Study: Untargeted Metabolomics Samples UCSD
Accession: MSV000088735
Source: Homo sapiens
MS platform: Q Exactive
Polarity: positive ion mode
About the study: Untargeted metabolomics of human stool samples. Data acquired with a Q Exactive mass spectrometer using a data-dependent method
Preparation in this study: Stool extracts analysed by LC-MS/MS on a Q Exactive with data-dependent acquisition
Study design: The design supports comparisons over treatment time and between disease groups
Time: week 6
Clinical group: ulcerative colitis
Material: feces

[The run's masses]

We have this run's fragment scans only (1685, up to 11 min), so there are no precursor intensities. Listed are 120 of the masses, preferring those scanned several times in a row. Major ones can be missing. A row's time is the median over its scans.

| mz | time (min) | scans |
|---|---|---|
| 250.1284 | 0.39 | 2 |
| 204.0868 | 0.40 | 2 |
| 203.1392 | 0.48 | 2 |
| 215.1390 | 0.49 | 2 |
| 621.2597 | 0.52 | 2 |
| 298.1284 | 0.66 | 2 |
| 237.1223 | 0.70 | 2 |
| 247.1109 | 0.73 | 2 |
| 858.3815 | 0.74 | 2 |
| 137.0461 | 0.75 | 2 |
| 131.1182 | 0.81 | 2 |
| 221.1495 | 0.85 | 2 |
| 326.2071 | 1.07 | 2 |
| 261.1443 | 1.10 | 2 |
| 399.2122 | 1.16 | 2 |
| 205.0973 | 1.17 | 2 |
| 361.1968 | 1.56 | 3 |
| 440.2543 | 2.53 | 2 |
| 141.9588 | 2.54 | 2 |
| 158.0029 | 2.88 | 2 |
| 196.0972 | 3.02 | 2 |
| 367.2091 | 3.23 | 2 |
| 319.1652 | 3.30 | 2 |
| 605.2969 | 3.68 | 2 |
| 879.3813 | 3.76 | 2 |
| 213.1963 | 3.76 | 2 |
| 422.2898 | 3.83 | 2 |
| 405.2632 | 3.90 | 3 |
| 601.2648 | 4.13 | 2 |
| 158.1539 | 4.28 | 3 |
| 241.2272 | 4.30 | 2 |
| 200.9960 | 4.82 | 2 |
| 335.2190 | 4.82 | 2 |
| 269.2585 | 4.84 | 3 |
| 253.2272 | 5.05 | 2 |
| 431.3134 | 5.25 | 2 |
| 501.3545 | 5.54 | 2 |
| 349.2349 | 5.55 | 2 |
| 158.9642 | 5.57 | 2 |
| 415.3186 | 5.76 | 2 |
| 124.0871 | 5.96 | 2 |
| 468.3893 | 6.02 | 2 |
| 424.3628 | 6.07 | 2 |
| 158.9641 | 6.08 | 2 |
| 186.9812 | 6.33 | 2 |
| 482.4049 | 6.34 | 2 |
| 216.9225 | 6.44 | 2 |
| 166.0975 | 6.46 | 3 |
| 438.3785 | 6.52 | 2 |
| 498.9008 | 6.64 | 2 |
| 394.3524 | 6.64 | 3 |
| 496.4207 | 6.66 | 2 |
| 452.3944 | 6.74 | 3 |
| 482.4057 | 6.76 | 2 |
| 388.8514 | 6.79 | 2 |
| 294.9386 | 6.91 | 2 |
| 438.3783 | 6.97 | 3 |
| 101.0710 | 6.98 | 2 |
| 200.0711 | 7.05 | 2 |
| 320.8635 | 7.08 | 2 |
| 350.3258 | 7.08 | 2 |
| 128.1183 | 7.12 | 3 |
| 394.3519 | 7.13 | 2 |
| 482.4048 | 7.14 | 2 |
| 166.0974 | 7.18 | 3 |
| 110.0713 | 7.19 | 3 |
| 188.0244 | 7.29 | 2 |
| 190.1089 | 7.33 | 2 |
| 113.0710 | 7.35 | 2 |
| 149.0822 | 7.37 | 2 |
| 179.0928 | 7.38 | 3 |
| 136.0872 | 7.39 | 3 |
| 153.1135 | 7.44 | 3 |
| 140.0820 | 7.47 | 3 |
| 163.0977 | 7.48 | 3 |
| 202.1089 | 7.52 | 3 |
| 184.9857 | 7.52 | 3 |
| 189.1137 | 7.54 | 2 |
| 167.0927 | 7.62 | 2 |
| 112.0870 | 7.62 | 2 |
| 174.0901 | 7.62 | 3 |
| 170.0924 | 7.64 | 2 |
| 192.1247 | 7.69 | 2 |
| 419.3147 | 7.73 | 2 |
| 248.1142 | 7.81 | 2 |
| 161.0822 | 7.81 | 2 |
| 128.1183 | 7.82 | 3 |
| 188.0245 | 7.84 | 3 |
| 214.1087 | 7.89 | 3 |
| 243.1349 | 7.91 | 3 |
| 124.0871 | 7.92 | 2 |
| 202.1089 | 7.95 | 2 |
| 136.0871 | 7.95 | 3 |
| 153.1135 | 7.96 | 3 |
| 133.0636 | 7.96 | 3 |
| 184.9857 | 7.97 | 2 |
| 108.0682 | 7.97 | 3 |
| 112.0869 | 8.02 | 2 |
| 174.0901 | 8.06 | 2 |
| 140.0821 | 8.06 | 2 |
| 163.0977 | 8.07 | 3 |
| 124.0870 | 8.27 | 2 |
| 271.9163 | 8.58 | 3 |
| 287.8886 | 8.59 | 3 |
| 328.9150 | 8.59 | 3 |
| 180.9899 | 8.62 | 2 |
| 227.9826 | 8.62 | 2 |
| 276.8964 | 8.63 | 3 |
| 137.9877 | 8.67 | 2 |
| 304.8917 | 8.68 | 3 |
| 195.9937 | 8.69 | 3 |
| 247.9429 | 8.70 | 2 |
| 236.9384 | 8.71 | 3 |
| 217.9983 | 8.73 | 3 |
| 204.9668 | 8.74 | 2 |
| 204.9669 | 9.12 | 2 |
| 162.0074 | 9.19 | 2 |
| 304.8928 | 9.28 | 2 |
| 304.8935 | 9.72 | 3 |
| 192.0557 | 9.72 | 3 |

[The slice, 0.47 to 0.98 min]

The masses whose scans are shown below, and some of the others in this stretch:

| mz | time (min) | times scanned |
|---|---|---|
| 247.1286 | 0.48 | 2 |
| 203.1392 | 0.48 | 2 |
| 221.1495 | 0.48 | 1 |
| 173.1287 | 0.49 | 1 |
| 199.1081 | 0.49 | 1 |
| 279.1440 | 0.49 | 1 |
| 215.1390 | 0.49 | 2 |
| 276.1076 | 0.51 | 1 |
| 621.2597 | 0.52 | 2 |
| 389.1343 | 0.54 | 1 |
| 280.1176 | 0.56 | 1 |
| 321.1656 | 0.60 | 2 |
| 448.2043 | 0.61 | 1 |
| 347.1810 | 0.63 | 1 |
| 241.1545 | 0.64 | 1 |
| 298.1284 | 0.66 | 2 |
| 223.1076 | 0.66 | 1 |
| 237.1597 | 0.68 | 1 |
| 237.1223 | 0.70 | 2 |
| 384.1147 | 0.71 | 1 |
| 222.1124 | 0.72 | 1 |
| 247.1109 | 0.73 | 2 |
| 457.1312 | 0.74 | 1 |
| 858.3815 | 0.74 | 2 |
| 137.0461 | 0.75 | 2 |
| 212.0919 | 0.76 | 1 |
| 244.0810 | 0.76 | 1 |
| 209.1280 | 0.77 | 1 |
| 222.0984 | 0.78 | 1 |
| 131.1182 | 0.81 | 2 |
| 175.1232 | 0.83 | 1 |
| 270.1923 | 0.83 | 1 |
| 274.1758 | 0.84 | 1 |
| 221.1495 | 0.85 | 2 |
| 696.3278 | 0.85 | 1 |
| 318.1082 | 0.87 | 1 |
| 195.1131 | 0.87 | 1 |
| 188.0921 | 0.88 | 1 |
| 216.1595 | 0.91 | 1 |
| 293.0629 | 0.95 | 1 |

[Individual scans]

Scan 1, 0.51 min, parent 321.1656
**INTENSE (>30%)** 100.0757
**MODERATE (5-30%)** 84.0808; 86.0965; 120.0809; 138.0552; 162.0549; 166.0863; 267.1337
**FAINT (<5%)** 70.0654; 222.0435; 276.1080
Tentative composition C13H25N2O7+.
Assigned peaks: 276.1080 = C11H18NO7+; 267.1337 = C13H19N2O4+; 166.0863 = C9H12NO2+; 162.0549 = C9H8NO2+; 138.0552 = C7H8NO2+; 120.0809 = C8H10N+; 100.0757 = C5H10NO+; 86.0965 = C5H12N+; 84.0808 = C5H10N+; 70.0654 = C4H8N+
Possible structures for C13H24N2O7 [M+H]+ (probability): CC(=O)NC1C(OCCCCC(N)=O)OC(CO)C(O)C1O (15%); CCCC(OC1OC(CO)C(O)C(O)C1NC(C)=O)C(N)=O (15%); CNC(COC1OC(CO)C(O)C(O)C1NC(C)=O)C(C)=O (12%); CC(=O)NC1C(OC(C)C(N)C(C)=O)OC(CO)C(O)C1O (6%); none of these (52%)

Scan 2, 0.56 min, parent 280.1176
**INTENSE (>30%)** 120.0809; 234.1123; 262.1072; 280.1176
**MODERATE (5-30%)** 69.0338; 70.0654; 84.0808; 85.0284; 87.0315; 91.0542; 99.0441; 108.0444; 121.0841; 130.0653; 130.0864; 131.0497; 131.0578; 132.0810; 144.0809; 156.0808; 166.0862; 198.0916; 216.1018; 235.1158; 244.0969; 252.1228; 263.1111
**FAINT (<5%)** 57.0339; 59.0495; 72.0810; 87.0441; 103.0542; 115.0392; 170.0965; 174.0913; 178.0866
The ion is C14H18NO5+.
Assigned peaks: 280.1176 = precursor; 262.1072 = C14H16NO4+; 252.1228 = C13H18NO4+; 244.0969 = C14H14NO3+; 234.1123 = C13H16NO3+; 216.1018 = C13H14NO2+; 198.0916 = C13H12NO+; 178.0866 = C10H12NO2+; 174.0913 = C11H12NO+; 170.0965 = C12H12N+; 166.0862 = C9H12NO2+; 156.0808 = C11H10N+; 144.0809 = C10H10N+; 132.0810 = C9H10N+; 131.0497 = C9H7O+; 130.0864 = C6H12NO2+; 130.0653 = C9H8N+; 120.0809 = C8H10N+; 115.0392 = C5H7O3+; 108.0444 = C6H6NO+; 103.0542 = C8H7+; 99.0441 = C5H7O2+; 91.0542 = C7H7+; 87.0441 = C4H7O2+; 85.0284 = C4H5O2+; 84.0808 = C5H10N+; 72.0810 = C4H10N+; 70.0654 = C4H8N+; 69.0338 = C4H5O+; 59.0495 = C3H7O+; 57.0339 = C3H5O+

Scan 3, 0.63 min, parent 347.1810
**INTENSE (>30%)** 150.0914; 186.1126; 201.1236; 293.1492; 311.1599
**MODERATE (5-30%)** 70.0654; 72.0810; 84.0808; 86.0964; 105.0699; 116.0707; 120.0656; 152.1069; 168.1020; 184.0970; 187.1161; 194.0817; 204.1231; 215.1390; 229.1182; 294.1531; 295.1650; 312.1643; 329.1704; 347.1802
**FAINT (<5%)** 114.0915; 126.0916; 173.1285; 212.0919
Likely formula C15H26N2O7 ([M+H]+, ion C15H27N2O7+).
Assigned peaks: 347.1802 = precursor; 329.1704 = C15H25N2O6+; 311.1599 = C15H23N2O5+; 293.1492 = C15H21N2O4+; 229.1182 = C10H17N2O4+; 215.1390 = C10H19N2O3+; 212.0919 = C10H14NO4+; 204.1231 = C9H18NO4+; 201.1236 = C9H17N2O3+; 186.1126 = C9H16NO3+; 184.0970 = C9H14NO3+; 173.1285 = C8H17N2O2+; 168.1020 = C9H14NO2+; 152.1069 = C9H14NO+; 150.0914 = C9H12NO+; 126.0916 = C7H12NO+; 120.0656 = C4H10NO3+; 116.0707 = C5H10NO2+; 114.0915 = C6H12NO+; 105.0699 = C8H9+; 86.0964 = C5H12N+; 84.0808 = C5H10N+; 72.0810 = C4H10N+; 70.0654 = C4H8N+

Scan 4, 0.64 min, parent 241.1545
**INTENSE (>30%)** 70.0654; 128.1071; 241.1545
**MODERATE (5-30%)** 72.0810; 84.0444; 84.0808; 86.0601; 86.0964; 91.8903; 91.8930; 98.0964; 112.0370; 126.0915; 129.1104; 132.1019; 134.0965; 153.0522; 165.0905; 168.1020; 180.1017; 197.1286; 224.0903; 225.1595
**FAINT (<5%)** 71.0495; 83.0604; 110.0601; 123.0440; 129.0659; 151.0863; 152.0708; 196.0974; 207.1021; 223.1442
Likely formula C12H20N2O3 ([M+H]+, ion C12H21N2O3+).
Assigned peaks: 241.1545 = precursor; 223.1442 = C12H19N2O2+; 197.1286 = C10H17N2O2+; 196.0974 = C10H14NO3+; 180.1017 = C10H14NO2+; 168.1020 = C9H14NO2+; 165.0905 = C10H13O2+; 152.0708 = C8H10NO2+; 151.0863 = C8H11N2O+; 134.0965 = C9H12N+; 132.1019 = C6H14NO2+; 129.0659 = C5H9N2O2+; 128.1071 = C7H14NO+; 126.0915 = C7H12NO+; 123.0440 = C7H7O2+; 110.0601 = C6H8NO+; 98.0964 = C6H12N+; 86.0964 = C5H12N+; 86.0601 = C4H8NO+; 84.0808 = C5H10N+; 84.0444 = C4H6NO+; 83.0604 = C4H7N2+; 72.0810 = C4H10N+; 71.0495 = C4H7O+; 70.0654 = C4H8N+

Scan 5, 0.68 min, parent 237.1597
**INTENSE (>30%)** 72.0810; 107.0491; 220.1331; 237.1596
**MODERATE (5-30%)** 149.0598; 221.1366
Likely formula C13H20N2O2 ([M+H]+, ion C13H21N2O2+).
Assigned peaks: 237.1596 = precursor; 220.1331 = C13H18NO2+; 149.0598 = C9H9O2+; 107.0491 = C7H7O+; 72.0810 = C4H10N+
Possible structures for C13H20N2O2 [M+H]+ (probability): N-(4-aminobutyl)-3-(2-hydroxyphenyl)propanamide, NCCCCNC(=O)CCc1ccccc1O (10%); N-(4-aminobutyl)-3-(4-hydroxyphenyl)propanimidic acid, NCCCCNC(=O)CCc1ccc(O)cc1 (8%); NCCCCNC(=O)CCc1cccc(O)c1 (in silico) (3%); none of these (79%)

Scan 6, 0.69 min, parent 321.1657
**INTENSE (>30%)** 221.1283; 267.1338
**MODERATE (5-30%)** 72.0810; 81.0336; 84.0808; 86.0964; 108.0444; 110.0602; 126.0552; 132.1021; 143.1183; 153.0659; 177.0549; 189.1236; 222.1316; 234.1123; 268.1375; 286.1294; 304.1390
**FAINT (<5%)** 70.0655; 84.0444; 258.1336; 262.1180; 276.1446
Likely formula C13H24N2O7 ([M+H]+, ion C13H25N2O7+).
Assigned peaks: 304.1390 = C13H22NO7+; 286.1294 = C13H20NO6+; 276.1446 = C12H22NO6+; 267.1338 = C13H19N2O4+; 258.1336 = C12H20NO5+; 221.1283 = C12H17N2O2+; 189.1236 = C8H17N2O3+; 177.0549 = C10H9O3+; 153.0659 = C7H9N2O2+; 143.1183 = C7H15N2O+; 132.1021 = C6H14NO2+; 126.0552 = C6H8NO2+; 110.0602 = C6H8NO+; 108.0444 = C6H6NO+; 86.0964 = C5H12N+; 84.0808 = C5H10N+; 84.0444 = C4H6NO+; 81.0336 = C5H5O+; 72.0810 = C4H10N+; 70.0655 = C4H8N+

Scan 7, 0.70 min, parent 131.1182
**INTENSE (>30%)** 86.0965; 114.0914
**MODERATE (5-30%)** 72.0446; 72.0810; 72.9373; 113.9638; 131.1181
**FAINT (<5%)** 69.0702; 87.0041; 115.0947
The ion is C6H15N2O+. May be an in-source fragment.
Assigned peaks: 131.1181 = precursor; 114.0914 = C6H12NO+; 86.0965 = C5H12N+; 72.0810 = C4H10N+; 72.0446 = C3H6NO+; 69.0702 = C5H9+

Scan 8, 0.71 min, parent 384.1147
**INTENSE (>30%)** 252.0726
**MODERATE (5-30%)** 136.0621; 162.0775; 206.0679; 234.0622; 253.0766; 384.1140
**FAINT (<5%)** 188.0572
Putatively S-N6-succinyladenosine (C14H17N5O8, [M+H]+): O=C(O)CC(Nc1ncnc2c1ncn2C1OC(CO)C(O)C1O)C(=O)O.
Assigned peaks: 384.1140 = precursor; 252.0726 = C9H10N5O4+ from *n1cnc2c(NC(CC(=O)O)C(=O)O)ncnc21; 234.0622 = C9H8N5O3+; 206.0679 = C8H8N5O2+; 188.0572 = C8H6N5O+; 162.0775 = C7H8N5+; 136.0621 = C5H6N5+ protonated adenine

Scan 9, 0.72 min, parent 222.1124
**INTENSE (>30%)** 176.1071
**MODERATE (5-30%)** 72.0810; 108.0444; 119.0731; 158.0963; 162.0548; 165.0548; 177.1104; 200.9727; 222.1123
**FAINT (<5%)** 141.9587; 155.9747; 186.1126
Likely formula C12H15NO3 ([M+H]+, ion C12H16NO3+).
Assigned peaks: 222.1123 = precursor; 176.1071 = C11H14NO+; 165.0548 = C9H9O3+; 162.0548 = C9H8NO2+; 158.0963 = C11H12N+; 108.0444 = C6H6NO+; 72.0810 = C4H10N+
Possible structures for C12H15NO3 [M+H]+ (probability): 2-(2-oxopropylamino)-3-phenylpropanoic acid, CC(=O)CNC(Cc1ccccc1)C(=O)O (54%); none of these (46%)

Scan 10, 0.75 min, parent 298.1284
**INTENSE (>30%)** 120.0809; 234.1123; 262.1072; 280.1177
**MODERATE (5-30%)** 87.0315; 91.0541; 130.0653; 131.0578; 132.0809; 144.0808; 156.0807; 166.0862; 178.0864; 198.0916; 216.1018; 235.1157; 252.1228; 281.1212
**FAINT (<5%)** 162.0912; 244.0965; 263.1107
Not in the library, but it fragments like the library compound (O=CC(NC(Cc1ccccc1)C(=O)O)C(O)C(O)C(O)CO) offset by -30.0106 = -CH2O. 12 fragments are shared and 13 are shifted. So [M+H]+ of C14H19NO6. The scaffold is a hypothesis.
Assigned peaks: 280.1177 = C14H18NO5+; 262.1072 = C14H16NO4+; 252.1228 = C13H18NO4+; 244.0965 = C14H14NO3+; 234.1123 = C13H16NO3+; 216.1018 = C13H14NO2+; 198.0916 = C13H12NO+; 178.0864 = C10H12NO2+; 166.0862 = C9H12NO2+; 162.0912 = C10H12NO+; 156.0807 = C11H10N+; 144.0808 = C10H10N+; 132.0809 = C9H10N+; 130.0653 = C9H8N+; 120.0809 = C8H10N+; 91.0541 = C7H7+

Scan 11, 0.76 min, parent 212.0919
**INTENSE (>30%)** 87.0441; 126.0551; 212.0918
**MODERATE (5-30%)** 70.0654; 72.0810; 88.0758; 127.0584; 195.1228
Likely formula C10H13NO4 ([M+H]+, ion C10H14NO4+).
Assigned peaks: 212.0918 = precursor; 126.0551 = C6H8NO2+; 88.0758 = C4H10NO+; 87.0441 = C4H7O2+; 72.0810 = C4H10N+; 70.0654 = C4H8N+
Possible structures for C10H13NO4 [M+H]+ (probability): 4-(3-hydroxy-2-methyl-4-oxo-1-pyridinyl)butanoic acid, Cc1c(O)c(=O)ccn1CCCC(=O)O (12%); 4-[5-hydroxy-2-(hydroxymethyl)pyridin-1-ium-1-yl]butanoate, O=C([O-])CCC[n+]1cc(O)ccc1CO (4%); none of these (84%)

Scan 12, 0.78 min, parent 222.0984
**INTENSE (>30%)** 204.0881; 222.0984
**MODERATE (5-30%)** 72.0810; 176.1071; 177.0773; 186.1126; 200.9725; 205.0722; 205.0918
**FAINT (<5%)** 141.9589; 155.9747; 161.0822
Likely formula C9H11N5O2 ([M+H]+, ion C9H12N5O2+).
Assigned peaks: 222.0984 = precursor; 205.0722 = C9H9N4O2+; 204.0881 = C9H10N5O+; 177.0773 = C8H9N4O+; 161.0822 = C8H9N4+

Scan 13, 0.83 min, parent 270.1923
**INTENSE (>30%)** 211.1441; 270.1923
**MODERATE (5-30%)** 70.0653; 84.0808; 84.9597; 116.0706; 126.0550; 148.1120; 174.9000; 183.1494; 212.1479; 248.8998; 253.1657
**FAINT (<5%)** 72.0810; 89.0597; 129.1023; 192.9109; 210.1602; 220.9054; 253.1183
Likely formula C12H23N5O2 ([M+H]+, ion C12H24N5O2+).
Assigned peaks: 270.1923 = precursor; 253.1657 = C12H21N4O2+; 211.1441 = C11H19N2O2+; 210.1602 = C11H20N3O+; 183.1494 = C10H19N2O+; 148.1120 = C10H14N+; 129.1023 = C6H13N2O+; 126.0550 = C6H8NO2+; 116.0706 = C5H10NO2+; 84.0808 = C5H10N+; 72.0810 = C4H10N+; 70.0653 = C4H8N+
Possible structures for C12H23N5O2 [M+H]+ (probability): cyclo(L-Leu-Arg), CC(C)CC1NC(=O)C(CCCNC(=N)N)NC1=O (33%); CCC(C)C1NC(=O)C(CCCNC(=N)N)NC1=O (in silico) (5%); none of these (62%)

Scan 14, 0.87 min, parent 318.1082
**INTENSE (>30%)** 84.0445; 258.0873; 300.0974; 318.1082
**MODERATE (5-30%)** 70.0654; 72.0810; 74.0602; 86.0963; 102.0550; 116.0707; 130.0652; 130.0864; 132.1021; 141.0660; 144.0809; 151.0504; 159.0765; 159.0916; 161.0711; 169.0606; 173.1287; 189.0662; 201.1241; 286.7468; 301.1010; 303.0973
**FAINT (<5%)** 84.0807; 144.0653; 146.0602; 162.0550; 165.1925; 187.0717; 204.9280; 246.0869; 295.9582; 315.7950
Tentative composition C15H16N3O5+.
Assigned peaks: 318.1082 = precursor; 300.0974 = C15H14N3O4+; 258.0873 = C13H12N3O3+; 246.0869 = C12H12N3O3+; 189.0662 = C10H9N2O2+; 187.0717 = C7H11N2O4+; 169.0606 = C7H9N2O3+; 162.0550 = C9H8NO2+; 161.0711 = C9H9N2O+; 159.0916 = C10H11N2+; 159.0765 = C6H11N2O3+; 151.0504 = C7H7N2O2+; 146.0602 = C9H8NO+; 144.0809 = C10H10N+; 144.0653 = C6H10NO3+; 141.0660 = C6H9N2O2+; 130.0652 = C9H8N+; 116.0707 = C5H10NO2+; 102.0550 = C4H8NO2+; 84.0807 = C5H10N+; 84.0445 = C4H6NO+; 74.0602 = C3H8NO+; 72.0810 = C4H10N+; 70.0654 = C4H8N+

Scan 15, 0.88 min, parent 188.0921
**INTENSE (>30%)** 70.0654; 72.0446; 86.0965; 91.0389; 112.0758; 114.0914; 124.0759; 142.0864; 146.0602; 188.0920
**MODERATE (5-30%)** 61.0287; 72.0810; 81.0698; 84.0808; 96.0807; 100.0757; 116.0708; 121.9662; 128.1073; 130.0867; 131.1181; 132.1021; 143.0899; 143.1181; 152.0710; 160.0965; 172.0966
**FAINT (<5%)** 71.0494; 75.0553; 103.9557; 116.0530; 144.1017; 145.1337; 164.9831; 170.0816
The ion is C8H14NO4+.
Assigned peaks: 188.0920 = precursor; 170.0816 = C8H12NO3+; 160.0965 = C7H14NO3+; 152.0710 = C8H10NO2+; 144.1017 = C7H14NO2+; 142.0864 = C7H12NO2+; 132.1021 = C6H14NO2+; 130.0867 = C6H12NO2+; 124.0759 = C7H10NO+; 116.0708 = C5H10NO2+; 114.0914 = C6H12NO+; 112.0758 = C6H10NO+; 100.0757 = C5H10NO+; 96.0807 = C6H10N+; 91.0389 = C3H7O3+; 86.0965 = C5H12N+; 84.0808 = C5H10N+; 81.0698 = C6H9+; 72.0810 = C4H10N+; 72.0446 = C3H6NO+; 71.0494 = C4H7O+; 70.0654 = C4H8N+; 61.0287 = C2H5O2+

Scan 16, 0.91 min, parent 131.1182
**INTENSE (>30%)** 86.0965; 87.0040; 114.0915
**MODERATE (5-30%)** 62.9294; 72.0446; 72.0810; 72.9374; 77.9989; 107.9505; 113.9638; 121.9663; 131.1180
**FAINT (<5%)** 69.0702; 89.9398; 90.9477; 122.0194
The ion is C6H15N2O+. A better scan would help confirm this.
Assigned peaks: 131.1180 = precursor; 114.0915 = C6H12NO+; 86.0965 = C5H12N+; 72.0810 = C4H10N+; 72.0446 = C3H6NO+; 69.0702 = C5H9+
Possible structures for C6H14N2O [M+H]+ (probability): N-(5-aminopentyl)formamide, NCCCCCNC=O (13%); none of these (87%)

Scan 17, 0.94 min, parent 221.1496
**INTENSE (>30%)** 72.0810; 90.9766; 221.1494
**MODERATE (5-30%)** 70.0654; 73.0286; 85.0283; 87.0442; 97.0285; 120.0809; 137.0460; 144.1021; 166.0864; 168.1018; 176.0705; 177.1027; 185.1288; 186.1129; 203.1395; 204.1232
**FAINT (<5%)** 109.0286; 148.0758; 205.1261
The ion is C9H21N2O4+.
Assigned peaks: 221.1494 = precursor; 204.1232 = C9H18NO4+; 203.1395 = C9H19N2O3+; 186.1129 = C9H16NO3+; 185.1288 = C9H17N2O2+; 168.1018 = C9H14NO2+; 144.1021 = C7H14NO2+; 120.0809 = C8H10N+; 109.0286 = C6H5O2+; 97.0285 = C5H5O2+; 87.0442 = C4H7O2+; 85.0283 = C4H5O2+; 73.0286 = C3H5O2+; 72.0810 = C4H10N+; 70.0654 = C4H8N+

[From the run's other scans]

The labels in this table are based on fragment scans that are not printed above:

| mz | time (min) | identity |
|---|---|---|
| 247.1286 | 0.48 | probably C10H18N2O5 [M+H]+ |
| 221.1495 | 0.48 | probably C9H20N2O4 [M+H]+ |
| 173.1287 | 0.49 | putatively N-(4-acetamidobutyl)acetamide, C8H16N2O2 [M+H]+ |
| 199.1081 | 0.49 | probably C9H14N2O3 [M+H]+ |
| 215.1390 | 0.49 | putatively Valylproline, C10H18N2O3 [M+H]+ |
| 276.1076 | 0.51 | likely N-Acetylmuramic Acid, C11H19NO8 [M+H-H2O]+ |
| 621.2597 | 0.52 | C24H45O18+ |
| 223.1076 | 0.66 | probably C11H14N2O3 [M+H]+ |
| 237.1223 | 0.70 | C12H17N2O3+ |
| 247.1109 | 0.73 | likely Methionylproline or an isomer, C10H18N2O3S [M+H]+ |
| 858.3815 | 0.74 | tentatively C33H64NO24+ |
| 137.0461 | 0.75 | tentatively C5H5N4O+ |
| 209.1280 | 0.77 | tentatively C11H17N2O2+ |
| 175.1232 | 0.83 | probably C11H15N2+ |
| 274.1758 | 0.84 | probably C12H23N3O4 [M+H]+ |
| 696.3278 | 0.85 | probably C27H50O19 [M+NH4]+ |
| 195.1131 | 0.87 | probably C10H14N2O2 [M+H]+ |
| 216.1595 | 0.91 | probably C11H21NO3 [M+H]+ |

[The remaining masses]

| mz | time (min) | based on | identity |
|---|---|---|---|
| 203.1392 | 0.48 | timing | probably [M+H-H2O]+ of the molecule that gives 221.1495 (C9H20N2O4) |
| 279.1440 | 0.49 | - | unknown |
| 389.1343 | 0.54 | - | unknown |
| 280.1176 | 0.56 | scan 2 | C14H18NO5+ |
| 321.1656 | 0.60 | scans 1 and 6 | probably C13H24N2O7 [M+H]+ |
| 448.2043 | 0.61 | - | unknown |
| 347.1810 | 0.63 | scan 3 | probably C15H26N2O7 [M+H]+ |
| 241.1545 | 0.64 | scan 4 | probably C12H20N2O3 [M+H]+ |
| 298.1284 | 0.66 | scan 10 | probably C14H19NO6 [M+H]+ |
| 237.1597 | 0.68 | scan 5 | probably C13H20N2O2 [M+H]+ |
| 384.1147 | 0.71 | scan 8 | putatively S-N6-succinyladenosine, C14H17N5O8 [M+H]+ |
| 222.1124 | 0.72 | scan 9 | probably C12H15NO3 [M+H]+ |
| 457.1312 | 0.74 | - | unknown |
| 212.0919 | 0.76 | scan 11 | probably C10H13NO4 [M+H]+ |
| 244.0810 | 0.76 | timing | probably [M+Na]+ of the molecule that gives 222.0984 (C9H11N5O2) |
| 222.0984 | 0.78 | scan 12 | probably C9H11N5O2 [M+H]+ |
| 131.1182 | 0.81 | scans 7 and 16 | C6H15N2O+ |
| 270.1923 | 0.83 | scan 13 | probably C12H23N5O2 [M+H]+ |
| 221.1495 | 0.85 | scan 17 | C9H21N2O4+ |
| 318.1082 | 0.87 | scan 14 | tentatively C15H16N3O5+ |
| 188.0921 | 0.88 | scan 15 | C8H14NO4+ |
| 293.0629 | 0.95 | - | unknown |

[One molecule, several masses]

- At 0.48 min, 2 masses probably come from one molecule, C9H20N2O4: 221.1495 [M+H]+ and 203.1392 [M+H-H2O]+.
- At 0.78 min, 2 masses probably come from one molecule, C9H11N5O2: 222.0984 [M+H]+ and 244.0810 [M+Na]+.